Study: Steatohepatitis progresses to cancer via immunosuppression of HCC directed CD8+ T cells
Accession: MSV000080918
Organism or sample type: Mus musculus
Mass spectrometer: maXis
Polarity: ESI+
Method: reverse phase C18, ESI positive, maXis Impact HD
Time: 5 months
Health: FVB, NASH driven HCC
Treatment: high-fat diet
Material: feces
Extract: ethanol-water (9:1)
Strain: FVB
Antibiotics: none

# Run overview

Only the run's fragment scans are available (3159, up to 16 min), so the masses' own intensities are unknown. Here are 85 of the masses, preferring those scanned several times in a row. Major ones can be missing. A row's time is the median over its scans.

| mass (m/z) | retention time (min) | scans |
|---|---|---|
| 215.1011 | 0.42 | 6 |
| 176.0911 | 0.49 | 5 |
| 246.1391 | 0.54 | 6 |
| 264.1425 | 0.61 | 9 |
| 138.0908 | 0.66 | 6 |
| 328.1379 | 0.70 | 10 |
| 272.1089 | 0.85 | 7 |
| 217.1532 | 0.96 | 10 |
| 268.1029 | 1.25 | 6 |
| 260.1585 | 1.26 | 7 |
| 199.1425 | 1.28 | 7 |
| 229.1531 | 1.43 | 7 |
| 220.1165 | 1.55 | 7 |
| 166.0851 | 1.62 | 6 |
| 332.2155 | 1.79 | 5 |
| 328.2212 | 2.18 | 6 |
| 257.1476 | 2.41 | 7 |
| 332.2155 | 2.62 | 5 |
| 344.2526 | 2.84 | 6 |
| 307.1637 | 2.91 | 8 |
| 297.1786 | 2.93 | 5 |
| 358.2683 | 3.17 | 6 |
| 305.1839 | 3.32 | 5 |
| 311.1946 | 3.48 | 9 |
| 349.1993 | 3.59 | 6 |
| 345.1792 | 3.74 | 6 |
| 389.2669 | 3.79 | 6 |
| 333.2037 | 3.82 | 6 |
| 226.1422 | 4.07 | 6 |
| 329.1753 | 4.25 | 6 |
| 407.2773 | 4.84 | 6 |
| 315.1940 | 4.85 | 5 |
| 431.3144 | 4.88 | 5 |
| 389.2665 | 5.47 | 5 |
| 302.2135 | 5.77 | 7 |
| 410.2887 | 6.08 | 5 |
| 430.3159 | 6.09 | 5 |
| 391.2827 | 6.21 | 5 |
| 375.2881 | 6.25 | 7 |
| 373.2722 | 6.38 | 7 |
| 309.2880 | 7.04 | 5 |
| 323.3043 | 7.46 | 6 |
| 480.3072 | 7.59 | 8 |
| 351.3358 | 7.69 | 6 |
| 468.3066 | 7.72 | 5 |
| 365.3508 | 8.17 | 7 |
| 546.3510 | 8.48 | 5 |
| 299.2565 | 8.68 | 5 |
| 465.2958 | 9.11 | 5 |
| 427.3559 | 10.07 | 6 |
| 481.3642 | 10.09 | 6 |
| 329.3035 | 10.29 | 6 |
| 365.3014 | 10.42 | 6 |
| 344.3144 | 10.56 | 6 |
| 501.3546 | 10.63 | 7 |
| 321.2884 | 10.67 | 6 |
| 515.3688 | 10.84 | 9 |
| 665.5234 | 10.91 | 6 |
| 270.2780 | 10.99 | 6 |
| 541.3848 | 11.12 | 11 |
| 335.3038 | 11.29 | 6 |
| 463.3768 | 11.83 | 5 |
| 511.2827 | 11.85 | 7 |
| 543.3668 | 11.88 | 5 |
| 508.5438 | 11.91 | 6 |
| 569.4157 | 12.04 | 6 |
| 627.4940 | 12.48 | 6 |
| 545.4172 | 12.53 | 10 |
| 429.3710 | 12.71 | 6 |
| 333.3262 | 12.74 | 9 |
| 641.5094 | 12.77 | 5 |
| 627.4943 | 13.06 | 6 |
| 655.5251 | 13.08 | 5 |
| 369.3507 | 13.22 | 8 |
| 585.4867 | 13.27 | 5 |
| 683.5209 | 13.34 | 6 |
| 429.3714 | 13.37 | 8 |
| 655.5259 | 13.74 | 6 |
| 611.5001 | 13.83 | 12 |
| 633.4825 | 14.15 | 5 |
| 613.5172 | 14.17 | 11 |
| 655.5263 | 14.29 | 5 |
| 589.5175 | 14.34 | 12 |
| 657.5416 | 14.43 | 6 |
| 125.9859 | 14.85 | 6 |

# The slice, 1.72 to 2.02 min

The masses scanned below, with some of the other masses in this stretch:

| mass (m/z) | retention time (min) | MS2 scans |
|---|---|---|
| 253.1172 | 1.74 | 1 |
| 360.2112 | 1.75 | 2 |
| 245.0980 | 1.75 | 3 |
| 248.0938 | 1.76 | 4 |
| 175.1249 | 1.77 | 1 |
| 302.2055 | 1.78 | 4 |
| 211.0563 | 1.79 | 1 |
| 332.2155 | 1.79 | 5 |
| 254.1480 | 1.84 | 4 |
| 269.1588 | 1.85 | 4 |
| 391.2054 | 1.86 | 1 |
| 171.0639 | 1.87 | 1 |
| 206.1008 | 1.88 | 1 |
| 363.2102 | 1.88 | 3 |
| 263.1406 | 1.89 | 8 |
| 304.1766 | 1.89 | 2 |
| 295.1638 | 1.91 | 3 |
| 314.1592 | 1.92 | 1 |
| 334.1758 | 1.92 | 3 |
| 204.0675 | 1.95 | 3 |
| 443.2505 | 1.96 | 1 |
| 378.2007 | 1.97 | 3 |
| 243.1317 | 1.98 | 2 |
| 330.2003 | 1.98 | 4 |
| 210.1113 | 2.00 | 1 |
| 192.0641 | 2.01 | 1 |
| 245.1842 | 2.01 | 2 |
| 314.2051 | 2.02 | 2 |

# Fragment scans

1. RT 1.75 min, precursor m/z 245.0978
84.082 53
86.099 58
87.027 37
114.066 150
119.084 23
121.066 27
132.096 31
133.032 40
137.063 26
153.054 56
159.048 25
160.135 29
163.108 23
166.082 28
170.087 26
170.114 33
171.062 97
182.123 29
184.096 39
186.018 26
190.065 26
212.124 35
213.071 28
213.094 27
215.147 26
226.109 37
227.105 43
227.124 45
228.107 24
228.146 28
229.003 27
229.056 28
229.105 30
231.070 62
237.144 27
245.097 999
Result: Losses from the precursor: CH4O to 213.071. Small ions: 121.066 C8H9O+, 84.082 C5H10N+. Possible markers: 84.082 (lysine or pipecolate immonium).

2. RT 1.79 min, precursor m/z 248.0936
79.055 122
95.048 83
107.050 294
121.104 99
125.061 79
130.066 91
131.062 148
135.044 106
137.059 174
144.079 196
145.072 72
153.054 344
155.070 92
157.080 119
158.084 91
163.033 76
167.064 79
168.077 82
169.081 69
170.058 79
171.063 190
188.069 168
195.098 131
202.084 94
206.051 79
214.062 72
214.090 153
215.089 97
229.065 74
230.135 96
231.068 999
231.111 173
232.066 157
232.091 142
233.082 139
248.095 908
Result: Losses from the precursor: NH3 to 231.068. Small ions: 130.066 C9H8N+, 79.055 C6H7+. Tentative formulas, best first: C10H18NO4S+, score 0.43.

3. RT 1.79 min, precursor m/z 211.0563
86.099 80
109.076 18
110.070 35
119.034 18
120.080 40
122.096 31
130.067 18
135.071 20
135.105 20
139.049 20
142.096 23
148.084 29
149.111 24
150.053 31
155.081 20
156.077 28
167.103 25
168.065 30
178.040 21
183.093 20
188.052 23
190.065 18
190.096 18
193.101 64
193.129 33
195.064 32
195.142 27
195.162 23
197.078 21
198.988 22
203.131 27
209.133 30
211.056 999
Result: Not annotated.

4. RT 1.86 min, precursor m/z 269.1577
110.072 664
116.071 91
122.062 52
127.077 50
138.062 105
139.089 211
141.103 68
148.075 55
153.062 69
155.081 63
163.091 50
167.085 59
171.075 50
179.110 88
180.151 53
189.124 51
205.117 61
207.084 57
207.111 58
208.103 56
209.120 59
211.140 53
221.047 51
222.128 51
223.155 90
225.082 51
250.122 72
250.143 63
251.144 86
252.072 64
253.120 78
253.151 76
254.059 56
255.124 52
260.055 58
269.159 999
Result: Small ions: 141.103 C7H13N2O+, 116.071 C5H10NO2+.

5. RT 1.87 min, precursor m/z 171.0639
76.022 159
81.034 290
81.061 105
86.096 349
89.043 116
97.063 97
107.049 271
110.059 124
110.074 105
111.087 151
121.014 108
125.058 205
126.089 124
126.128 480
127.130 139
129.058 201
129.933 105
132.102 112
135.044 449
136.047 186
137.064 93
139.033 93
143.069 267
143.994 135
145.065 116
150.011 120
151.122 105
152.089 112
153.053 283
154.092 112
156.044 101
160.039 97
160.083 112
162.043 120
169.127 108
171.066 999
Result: Losses from the precursor: H2O to 153.053, CO to 143.069, 2 H2O to 135.044, CH2O2 + H2O to 107.049.

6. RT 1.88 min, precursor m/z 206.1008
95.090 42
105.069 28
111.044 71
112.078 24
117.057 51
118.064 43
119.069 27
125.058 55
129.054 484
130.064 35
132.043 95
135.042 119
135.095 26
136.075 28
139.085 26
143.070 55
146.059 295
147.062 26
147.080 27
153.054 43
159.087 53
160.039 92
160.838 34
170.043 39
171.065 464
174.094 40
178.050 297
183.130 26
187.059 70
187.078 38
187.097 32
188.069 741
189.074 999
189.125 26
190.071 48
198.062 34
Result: Ion C8H16NO5+, likely [M+NH4]+ of C8H12O5; structure open. (p = 0.90).
Peak assignments:
  190.071 = C7H12NO5+ (loss of CH4)
  189.074 = C8H13O5+ (loss of NH3)
  171.065 = C8H11O4+ (loss of H2O + NH3)
  153.054 = C8H9O3+ (loss of 2 H2O + NH3)
  143.070 = C7H11O3+ (loss of CH5NO2)
  135.042 = C8H7O2+
  129.054 = C6H9O3+ (loss of C2H7NO2)
  125.058 = C7H9O2+
  111.044 = C6H7O2+
Possible structures for C8H12O5 [M+NH4]+ (probability):
  2-[(2S,5R)-5-(carboxymethyl)oxolan-2-yl]acetic acid, O=C(O)CC1CCC(CC(=O)O)O1, p=0.27
  not listed, p=0.73

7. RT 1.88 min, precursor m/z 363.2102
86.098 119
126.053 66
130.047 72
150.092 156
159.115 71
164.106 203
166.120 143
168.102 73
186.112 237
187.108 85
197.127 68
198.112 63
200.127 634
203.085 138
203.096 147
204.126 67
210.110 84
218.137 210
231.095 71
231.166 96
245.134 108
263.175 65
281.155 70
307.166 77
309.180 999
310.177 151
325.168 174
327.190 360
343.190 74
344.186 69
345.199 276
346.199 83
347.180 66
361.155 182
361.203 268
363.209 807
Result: Ion C16H31N2O7+, likely [M+H]+ of C16H30N2O7; structure open. A better scan would help confirm this. (p = 0.70).
Peak assignments:
  363.209 = C16H31N2O7+ precursor
  347.180 = C15H27N2O7+ (loss of CH4)
  345.199 = C16H29N2O6+ (loss of H2O)
  327.190 = C16H27N2O5+ (loss of 2 H2O)
  309.180 = C16H25N2O4+ (loss of 3 H2O)
  263.175 = C15H23N2O2+
  231.095 = C9H15N2O5+
  218.137 = C10H20NO4+
  200.127 = C10H18NO3+
  198.112 = C10H16NO3+
  197.127 = C10H17N2O2+
  187.108 = C8H15N2O3+
  186.112 = C9H16NO3+
  168.102 = C9H14NO2+
  164.106 = C10H14NO+
  150.092 = C9H12NO+
  126.053 = C6H8NO2+

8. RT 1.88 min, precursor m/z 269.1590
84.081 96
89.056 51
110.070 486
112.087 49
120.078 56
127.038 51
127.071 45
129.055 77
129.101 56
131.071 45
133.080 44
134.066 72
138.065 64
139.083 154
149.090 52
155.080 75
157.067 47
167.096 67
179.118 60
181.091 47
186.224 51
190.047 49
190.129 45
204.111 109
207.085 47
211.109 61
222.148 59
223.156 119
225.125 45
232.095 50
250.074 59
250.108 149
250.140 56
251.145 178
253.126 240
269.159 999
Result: Small ions: 149.090 C5H13N2O3+, 84.081 C5H10N+. Possible markers: 84.081 (lysine or pipecolate immonium).

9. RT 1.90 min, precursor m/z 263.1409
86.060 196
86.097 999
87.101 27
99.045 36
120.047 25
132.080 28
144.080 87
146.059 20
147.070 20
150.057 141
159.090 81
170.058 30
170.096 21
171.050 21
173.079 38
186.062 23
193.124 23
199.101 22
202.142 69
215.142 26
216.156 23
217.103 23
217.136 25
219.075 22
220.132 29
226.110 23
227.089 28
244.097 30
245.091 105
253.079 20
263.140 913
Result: Tentatively Leu-met, CSCCC(NC(=O)C(N)CC(C)C)C(=O)O or a related isomer (C11H22N2O3S, [M+H]+). (p = 0.68).
Peak assignments:
  263.140 = C11H23N2O3S+ precursor
  202.142 = C10H20NO3+ (loss of CH3NS)
  159.090 = C10H11N2+
  150.057 = C5H12NO2S+
  144.080 = C10H10N+
  86.097 = C5H12N+
  86.060 = C4H8NO+
Possible structures for C11H22N2O3S [M+H]+ (probability):
  Leu-met, CSCCC(NC(=O)C(N)CC(C)C)C(=O)O, p=0.36
  H-Ile-Met-OH, CCC(C)C(N)C(=O)NC(CCSC)C(=O)O, p=0.06
  not listed, p=0.58

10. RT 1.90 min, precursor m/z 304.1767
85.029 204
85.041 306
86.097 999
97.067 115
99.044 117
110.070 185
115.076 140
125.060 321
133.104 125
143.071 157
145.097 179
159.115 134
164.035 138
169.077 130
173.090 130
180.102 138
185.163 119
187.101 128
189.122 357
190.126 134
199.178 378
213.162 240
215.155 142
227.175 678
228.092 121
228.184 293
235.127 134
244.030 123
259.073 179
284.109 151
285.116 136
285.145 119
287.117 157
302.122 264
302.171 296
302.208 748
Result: Small ions: 115.076 C6H11O2+, 86.097 C5H12N+, 85.029 C4H5O2+. Possible markers: 86.097 (leucine or isoleucine immonium).

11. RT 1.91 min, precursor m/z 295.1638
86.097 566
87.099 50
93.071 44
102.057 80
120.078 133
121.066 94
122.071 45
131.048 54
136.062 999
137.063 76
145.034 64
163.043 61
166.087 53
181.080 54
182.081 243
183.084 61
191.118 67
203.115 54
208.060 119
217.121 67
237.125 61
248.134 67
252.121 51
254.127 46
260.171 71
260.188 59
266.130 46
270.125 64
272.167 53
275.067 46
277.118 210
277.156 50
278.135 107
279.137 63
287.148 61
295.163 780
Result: Ion C15H23N2O4+, likely [M+H]+ of C15H22N2O4; structure open. (p = 0.82).
Peak assignments:
  295.163 = C15H23N2O4+ precursor
  277.156 = C15H21N2O3+ (loss of H2O)
  252.121 = C13H18NO4+ (loss of C2H5N)
  217.121 = C14H17O2+ (loss of CH6N2O2)
  208.060 = C10H10NO4+ (loss of C5H13N)
  191.118 = C11H15N2O+
  182.081 = C9H12NO3+
  166.087 = C9H12NO2+
  131.048 = C9H7O+
  121.066 = C8H9O+
  93.071 = C7H9+
  86.097 = C5H12N+

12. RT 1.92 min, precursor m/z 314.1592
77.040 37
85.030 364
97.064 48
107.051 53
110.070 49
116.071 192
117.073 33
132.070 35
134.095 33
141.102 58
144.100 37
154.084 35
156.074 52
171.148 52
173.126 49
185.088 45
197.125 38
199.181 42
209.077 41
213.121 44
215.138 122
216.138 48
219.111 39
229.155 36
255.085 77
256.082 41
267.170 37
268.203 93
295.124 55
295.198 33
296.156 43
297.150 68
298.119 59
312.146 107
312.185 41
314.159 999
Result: Losses from the precursor: C3H9N to 255.085. Small ions: 116.071 C5H10NO2+, 77.040 C6H5+.

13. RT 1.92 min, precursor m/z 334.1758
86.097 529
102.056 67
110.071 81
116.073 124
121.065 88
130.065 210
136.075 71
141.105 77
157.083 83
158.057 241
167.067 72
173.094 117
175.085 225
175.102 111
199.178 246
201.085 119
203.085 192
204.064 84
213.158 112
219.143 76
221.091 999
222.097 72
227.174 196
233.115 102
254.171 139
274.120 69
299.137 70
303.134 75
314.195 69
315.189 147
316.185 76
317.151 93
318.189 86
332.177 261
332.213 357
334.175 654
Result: Ion C17H24N3O4+, likely [M+H]+ of C17H23N3O4; structure open. A better scan would help confirm this. (p = 0.81).
Peak assignments:
  334.175 = C17H24N3O4+ precursor
  303.134 = C16H19N2O4+ (loss of CH5N)
  299.137 = C17H19N2O3+ (loss of H2O + NH3)
  221.091 = C11H13N2O3+
  213.158 = C11H21N2O2+
  204.064 = C11H10NO3+
  203.085 = C16H11+
  201.085 = C8H13N2O4+
  175.085 = C10H11N2O+
  173.094 = C12H13O+
  136.075 = C8H10NO+
  130.065 = C9H8N+
  121.065 = C8H9O+
  110.071 = C5H8N3+
  86.097 = C5H12N+

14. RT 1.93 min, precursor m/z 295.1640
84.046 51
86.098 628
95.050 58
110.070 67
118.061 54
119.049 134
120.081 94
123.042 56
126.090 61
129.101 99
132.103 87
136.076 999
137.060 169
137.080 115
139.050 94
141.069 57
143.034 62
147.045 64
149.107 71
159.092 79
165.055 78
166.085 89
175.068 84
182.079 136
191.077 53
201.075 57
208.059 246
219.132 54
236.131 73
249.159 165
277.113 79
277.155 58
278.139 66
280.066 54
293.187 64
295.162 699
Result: Ion C15H23N2O4+, likely [M+H]+ of C15H22N2O4; structure open. (p = 0.99).
Peak assignments:
  295.162 = C15H23N2O4+ precursor
  278.139 = C15H20NO4+ (loss of NH3)
  277.155 = C15H21N2O3+ (loss of H2O)
  249.159 = C14H21N2O2+ (loss of CH2O2)
  219.132 = C9H19N2O4+ (loss of C6H4)
  208.059 = C10H10NO4+ (loss of C5H13N)
  182.079 = C9H12NO3+
  166.085 = C9H12NO2+
  165.055 = C9H9O3+
  159.092 = C10H11N2+
  149.107 = C9H13N2+
  147.045 = C9H7O2+
  143.034 = C6H7O4+
  141.069 = C11H9+
  139.050 = C6H7N2O2+
  137.060 = C8H9O2+
  136.076 = C8H10NO+
  129.101 = C6H13N2O+
  126.090 = C7H12NO+
  120.081 = C8H10N+
  119.049 = C8H7O+
Possible structures for C15H22N2O4 [M+H]+ (probability):
  H-Leu-Tyr-OH, CC(C)CC(N)C(=O)NC(Cc1ccc(O)cc1)C(=O)O, p=0.07
  H-Tyr-Leu-OH, CC(C)CC(NC(=O)C(N)Cc1ccc(O)cc1)C(=O)O, p=0.04
  H-Tyr-Ile-OH, CCC(C)C(NC(=O)C(N)Cc1ccc(O)cc1)C(=O)O, p=0.03
  not listed, p=0.86

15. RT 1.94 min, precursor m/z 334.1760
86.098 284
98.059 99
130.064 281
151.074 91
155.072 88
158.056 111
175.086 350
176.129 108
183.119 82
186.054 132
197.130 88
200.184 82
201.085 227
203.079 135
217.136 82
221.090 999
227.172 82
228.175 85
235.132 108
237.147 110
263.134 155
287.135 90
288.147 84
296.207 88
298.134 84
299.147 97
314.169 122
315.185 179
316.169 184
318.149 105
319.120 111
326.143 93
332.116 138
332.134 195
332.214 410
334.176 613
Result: Ion C17H24N3O4+, likely [M+H]+ of C17H23N3O4; structure open. A better scan would help confirm this. (p = 0.82).
Peak assignments:
  334.176 = C17H24N3O4+ precursor
  237.147 = C14H21O3+ (loss of C3H3N3O)
  235.132 = C14H19O3+ (loss of C3H5N3O)
  228.175 = C16H22N+
  221.090 = C11H13N2O3+
  203.079 = C11H11N2O2+
  201.085 = C8H13N2O4+
  197.130 = C15H17+
  186.054 = C11H8NO2+
  176.129 = C8H18NO3+
  175.086 = C10H11N2O+
  158.056 = C5H8N3O3+
  151.074 = C9H11O2+
  130.064 = C9H8N+
  98.059 = C5H8NO+

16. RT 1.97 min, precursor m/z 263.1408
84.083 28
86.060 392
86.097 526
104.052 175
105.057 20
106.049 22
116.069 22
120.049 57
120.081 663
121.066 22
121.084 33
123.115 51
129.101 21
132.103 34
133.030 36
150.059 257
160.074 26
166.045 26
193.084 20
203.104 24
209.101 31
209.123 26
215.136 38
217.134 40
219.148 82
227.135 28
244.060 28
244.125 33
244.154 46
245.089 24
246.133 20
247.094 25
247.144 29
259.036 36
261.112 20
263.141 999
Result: The ion is C11H23N2O3S+. (p = 0.98). Likely class: Carboxylic acids and derivatives. Possibly formed in the source.
Peak assignments:
  263.141 = C11H23N2O3S+ precursor
  150.059 = C5H12NO2S+
  123.115 = C9H15+
  120.081 = C8H10N+
  104.052 = C4H10NS+
  86.097 = C5H12N+
  86.060 = C4H8NO+

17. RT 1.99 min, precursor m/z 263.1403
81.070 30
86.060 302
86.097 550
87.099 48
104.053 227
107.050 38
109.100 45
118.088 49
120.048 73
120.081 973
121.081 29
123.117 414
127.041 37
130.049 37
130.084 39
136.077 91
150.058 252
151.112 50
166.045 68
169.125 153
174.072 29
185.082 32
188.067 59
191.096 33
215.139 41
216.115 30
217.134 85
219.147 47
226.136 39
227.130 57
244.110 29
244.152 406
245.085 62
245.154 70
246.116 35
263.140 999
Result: Ion C11H23N2O3S+, likely [M+H]+ of C11H22N2O3S; structure open. (p = 0.81). Likely class: Carboxylic acids and derivatives. A better scan would help confirm this.
Peak assignments:
  263.140 = C11H23N2O3S+ precursor
  215.139 = C10H19N2O3+ (loss of CH4S)
  151.112 = C10H15O+
  150.058 = C5H12NO2S+
  136.077 = C5H14NOS+
  123.117 = C9H15+
  120.081 = C8H10N+
  120.048 = C4H10NOS+
  109.100 = C8H13+
  104.053 = C4H10NS+
  86.097 = C5H12N+
  86.060 = C4H8NO+

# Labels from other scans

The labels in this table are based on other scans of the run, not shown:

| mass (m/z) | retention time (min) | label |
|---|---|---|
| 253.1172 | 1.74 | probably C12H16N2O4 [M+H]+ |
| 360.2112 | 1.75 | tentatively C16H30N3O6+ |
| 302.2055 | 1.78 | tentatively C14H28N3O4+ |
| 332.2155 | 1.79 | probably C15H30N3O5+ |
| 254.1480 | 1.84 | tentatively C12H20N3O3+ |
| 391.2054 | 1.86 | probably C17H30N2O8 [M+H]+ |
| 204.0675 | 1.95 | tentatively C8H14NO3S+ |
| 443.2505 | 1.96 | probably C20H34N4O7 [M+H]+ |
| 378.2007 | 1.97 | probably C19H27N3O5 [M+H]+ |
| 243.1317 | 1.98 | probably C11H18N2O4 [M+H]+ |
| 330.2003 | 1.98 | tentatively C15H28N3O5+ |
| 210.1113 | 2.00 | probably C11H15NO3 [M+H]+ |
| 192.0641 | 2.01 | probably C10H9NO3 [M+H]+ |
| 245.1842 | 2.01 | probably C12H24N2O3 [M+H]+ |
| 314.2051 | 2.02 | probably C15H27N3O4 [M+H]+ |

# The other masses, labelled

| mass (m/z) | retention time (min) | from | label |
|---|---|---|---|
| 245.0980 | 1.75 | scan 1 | unknown |
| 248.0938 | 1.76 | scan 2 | unknown |
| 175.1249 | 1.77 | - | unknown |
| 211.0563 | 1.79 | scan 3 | unknown |
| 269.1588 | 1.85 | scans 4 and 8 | unknown |
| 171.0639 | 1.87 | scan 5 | unknown |
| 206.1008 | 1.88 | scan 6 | probably C8H12O5 [M+NH4]+ |
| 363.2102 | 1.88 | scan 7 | probably C16H30N2O7 [M+H]+ |
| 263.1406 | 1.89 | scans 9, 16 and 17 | tentatively Leu-met or an isomer, C11H22N2O3S [M+H]+ |
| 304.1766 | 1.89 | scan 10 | unknown |
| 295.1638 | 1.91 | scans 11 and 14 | probably C15H22N2O4 [M+H]+ |
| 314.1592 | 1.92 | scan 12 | unknown |
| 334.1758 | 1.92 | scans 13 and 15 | probably C17H23N3O4 [M+H]+ |